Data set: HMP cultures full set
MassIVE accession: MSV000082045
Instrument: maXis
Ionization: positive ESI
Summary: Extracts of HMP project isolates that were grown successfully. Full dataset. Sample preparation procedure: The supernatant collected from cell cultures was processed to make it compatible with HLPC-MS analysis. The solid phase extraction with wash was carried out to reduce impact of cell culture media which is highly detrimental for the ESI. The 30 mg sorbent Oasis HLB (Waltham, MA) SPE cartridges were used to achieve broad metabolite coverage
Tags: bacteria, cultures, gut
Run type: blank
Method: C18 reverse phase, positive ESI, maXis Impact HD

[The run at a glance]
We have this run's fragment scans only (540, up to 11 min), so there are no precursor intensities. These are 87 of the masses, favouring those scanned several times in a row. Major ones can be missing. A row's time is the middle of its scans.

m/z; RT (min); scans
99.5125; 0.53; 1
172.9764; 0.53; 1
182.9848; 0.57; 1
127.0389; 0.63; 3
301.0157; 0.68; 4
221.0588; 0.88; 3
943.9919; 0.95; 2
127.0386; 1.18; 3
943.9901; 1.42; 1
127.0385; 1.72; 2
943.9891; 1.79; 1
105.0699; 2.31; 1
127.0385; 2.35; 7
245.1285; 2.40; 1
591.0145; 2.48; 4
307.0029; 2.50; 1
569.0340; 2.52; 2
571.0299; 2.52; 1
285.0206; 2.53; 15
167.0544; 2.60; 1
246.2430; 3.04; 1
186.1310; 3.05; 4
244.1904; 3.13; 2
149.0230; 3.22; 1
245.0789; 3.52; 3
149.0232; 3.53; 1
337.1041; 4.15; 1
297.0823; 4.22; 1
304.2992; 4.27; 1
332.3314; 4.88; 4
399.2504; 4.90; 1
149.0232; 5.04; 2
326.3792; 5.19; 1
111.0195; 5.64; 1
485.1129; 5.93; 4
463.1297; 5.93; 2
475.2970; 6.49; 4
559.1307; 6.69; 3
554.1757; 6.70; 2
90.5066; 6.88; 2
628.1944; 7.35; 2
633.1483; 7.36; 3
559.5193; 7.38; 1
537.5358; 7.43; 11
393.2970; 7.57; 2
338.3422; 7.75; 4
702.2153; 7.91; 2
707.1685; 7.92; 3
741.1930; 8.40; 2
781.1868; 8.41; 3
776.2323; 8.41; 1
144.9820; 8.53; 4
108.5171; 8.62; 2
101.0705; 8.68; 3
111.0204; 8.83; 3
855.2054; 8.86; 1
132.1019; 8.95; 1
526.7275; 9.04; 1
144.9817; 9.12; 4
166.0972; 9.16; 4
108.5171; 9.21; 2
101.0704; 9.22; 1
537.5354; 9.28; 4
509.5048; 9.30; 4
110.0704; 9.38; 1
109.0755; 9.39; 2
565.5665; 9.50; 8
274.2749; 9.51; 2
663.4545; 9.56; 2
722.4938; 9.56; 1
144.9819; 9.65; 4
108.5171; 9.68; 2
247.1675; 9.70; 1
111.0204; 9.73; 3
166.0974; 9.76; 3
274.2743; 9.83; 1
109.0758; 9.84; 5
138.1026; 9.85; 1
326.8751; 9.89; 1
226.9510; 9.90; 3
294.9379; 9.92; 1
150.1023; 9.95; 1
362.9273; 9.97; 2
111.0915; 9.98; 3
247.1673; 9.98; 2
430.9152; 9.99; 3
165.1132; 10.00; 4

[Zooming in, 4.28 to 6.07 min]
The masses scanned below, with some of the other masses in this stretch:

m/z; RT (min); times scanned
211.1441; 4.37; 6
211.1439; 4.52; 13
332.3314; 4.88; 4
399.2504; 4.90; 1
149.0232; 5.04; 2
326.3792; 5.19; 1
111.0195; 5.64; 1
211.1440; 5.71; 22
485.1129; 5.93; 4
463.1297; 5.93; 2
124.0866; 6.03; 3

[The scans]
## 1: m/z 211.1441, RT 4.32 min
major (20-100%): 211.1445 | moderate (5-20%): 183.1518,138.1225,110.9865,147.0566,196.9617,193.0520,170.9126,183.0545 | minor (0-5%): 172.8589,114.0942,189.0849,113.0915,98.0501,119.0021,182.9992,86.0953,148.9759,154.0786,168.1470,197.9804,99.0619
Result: Ion formula probably C11H19N2O2+.

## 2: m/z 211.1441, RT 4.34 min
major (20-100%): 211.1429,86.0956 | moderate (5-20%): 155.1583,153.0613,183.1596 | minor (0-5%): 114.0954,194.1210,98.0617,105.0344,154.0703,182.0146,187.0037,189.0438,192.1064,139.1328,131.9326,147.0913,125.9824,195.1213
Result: C11H19N2O2+; most likely C11H18N2O2 as [M+H]+. No structure assigned.

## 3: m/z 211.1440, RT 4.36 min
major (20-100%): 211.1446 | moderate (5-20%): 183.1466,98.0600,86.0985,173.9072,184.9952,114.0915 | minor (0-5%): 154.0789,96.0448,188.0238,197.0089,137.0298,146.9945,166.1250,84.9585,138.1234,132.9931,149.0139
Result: Ion formula probably C11H19N2O2+.

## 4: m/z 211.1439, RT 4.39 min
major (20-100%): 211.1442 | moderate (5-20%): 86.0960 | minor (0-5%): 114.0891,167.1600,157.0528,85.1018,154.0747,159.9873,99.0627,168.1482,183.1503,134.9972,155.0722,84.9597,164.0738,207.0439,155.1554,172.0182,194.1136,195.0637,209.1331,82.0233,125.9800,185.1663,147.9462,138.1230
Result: [M+H]+ of C11H18N2O2; a weak lead is Cyclo(proline-leucine), CC(C)CC1NC(=O)C2CCCN2C1=O or something close to it.

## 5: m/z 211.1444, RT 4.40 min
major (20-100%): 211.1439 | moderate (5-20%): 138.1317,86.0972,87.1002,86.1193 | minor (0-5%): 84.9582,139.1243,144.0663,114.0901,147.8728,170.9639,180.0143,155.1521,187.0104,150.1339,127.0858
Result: Ion formula probably C11H19N2O2+.

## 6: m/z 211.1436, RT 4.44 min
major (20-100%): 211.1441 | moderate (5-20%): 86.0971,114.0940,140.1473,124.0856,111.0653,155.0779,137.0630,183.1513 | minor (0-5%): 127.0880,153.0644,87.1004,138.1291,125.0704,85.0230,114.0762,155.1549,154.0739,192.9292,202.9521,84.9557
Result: [M+H]+ of C11H18N2O2: Cyclo(proline-leucine), CC(C)CC1NC(=O)C2CCCN2C1=O, or an isomer much like it.

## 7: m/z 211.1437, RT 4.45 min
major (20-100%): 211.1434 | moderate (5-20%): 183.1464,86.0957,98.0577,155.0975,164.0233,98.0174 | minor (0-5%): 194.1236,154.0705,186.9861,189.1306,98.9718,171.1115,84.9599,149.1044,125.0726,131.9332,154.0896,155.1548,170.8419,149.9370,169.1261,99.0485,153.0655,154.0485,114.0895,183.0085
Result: Ion formula probably C11H19N2O2+.

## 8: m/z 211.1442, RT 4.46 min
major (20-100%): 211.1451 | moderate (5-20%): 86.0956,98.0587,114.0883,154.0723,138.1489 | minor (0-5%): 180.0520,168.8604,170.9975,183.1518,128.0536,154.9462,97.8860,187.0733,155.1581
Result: [M+H]+ of C11H18N2O2; a weak lead is Cyclo(proline-leucine), CC(C)CC1NC(=O)C2CCCN2C1=O or something close to it.

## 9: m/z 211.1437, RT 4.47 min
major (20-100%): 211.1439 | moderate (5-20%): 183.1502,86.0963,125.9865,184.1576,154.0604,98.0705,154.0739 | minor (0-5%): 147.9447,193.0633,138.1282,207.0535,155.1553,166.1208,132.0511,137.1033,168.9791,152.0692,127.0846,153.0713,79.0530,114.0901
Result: C11H19N2O2+; most likely C11H18N2O2 as [M+H]+. No structure assigned.

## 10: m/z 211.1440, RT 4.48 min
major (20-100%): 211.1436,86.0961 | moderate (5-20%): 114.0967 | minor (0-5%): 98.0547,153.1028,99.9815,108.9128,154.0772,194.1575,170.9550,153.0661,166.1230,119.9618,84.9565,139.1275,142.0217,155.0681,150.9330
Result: C11H19N2O2+; most likely C11H18N2O2 as [M+H]+. No structure assigned. Confidence 0.79.
Fragment ions: m/z 86.0961 C5H12N+ (loss of C6H7NO2); m/z 153.0661 C7H9N2O2+ (loss of C4H10); m/z 153.1028 C8H13N2O+ (loss of C3H6O); m/z 166.1230 C10H16NO+ (loss of CH3NO); m/z 211.1436 C11H19N2O2+ precursor

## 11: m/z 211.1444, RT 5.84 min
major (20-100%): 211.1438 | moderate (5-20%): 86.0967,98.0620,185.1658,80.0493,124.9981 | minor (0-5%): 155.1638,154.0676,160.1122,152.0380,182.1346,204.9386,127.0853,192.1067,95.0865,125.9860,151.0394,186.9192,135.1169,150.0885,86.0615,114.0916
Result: Ion formula probably C11H19N2O2+.

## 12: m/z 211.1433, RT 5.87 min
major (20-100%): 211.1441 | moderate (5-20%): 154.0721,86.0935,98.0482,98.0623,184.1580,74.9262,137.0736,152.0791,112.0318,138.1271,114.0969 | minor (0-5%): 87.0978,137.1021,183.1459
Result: [M+H]+ of C11H18N2O2; a weak lead is Cyclo(proline-leucine), CC(C)CC1NC(=O)C2CCCN2C1=O or something close to it.

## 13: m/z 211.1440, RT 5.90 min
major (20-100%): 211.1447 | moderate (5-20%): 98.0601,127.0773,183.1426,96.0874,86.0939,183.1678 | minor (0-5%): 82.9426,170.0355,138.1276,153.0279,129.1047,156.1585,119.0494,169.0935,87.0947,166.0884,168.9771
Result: C11H19N2O2+; most likely C11H18N2O2 as [M+H]+. No structure assigned.

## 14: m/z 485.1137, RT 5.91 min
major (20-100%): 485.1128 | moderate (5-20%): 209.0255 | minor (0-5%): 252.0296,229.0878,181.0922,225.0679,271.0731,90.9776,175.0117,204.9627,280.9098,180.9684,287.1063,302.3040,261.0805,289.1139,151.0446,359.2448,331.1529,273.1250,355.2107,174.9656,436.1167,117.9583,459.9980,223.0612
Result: Ion formula probably C23H21F3N2NaO3S+. This ion alone may not settle the call. Confidence 0.88.
Fragment ions: m/z 90.9776 C3NaO2+; m/z 117.9583 C2NO3S+; m/z 151.0446 C3H7F3N2Na+; m/z 209.0255 C10H9O3S+; m/z 485.1128 C23H21F3N2NaO3S+ precursor

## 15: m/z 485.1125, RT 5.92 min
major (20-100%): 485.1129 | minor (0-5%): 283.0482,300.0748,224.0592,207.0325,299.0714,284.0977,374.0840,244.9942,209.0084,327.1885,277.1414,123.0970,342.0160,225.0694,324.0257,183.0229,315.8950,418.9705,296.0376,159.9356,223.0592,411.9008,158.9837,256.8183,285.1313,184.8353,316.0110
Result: Ion formula probably C23H21F3N2NaO3S+. This ion alone may not settle the call. Confidence 0.75.
Fragment ions: m/z 123.0970 C6H13F2+; m/z 277.1414 C17H20NNaO+•; m/z 296.0376 C16H10NO3S+ (loss of C7H11F3NNa); m/z 485.1129 C23H21F3N2NaO3S+ precursor

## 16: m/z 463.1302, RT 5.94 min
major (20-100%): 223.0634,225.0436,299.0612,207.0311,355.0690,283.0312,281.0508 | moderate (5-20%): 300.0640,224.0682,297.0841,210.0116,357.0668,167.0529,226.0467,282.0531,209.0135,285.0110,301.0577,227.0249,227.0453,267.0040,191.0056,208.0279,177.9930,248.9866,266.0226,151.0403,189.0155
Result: Formula: undetermined. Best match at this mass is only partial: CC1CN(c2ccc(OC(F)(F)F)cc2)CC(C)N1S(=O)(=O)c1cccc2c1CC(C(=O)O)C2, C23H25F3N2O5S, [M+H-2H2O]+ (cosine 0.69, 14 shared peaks).

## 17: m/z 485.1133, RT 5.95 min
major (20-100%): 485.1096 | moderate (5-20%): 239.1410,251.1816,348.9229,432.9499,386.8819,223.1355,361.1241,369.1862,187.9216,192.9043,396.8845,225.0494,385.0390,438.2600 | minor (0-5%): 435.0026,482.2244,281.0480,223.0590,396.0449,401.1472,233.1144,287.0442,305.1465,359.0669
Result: Ion formula probably C23H21F3N2NaO3S+. This ion alone may not settle the call.

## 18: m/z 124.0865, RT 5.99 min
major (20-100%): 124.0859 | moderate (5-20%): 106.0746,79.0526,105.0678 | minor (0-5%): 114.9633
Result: Ion formula probably C6H10N3+. A better scan would help confirm this.

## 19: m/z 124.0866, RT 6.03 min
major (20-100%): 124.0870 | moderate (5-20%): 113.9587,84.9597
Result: Ion formula probably C6H10N3+. A better scan would help confirm this.

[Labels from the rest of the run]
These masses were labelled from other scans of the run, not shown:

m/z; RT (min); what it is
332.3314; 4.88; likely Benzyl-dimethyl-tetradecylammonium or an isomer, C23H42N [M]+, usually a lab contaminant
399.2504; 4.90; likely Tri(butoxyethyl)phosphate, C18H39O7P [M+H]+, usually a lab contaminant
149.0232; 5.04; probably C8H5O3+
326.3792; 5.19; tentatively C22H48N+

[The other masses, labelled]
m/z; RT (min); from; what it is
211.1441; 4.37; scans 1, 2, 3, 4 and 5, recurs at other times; tentatively Cyclo(proline-leucine) or an isomer, C11H18N2O2 [M+H]+ (perhaps background, or a peak's tail)
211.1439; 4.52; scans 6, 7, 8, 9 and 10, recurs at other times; likely Cyclo(proline-leucine) or an isomer, C11H18N2O2 [M+H]+ (perhaps background, or a peak's tail)
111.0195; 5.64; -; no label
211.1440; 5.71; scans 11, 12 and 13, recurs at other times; tentatively Cyclo(proline-leucine) or an isomer, C11H18N2O2 [M+H]+ (perhaps background, or a peak's tail)
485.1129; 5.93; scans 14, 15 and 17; tentatively C23H21F3N2NaO3S+
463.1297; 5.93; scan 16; no label
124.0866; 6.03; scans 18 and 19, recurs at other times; tentatively C6H10N3+ (perhaps background, or a peak's tail)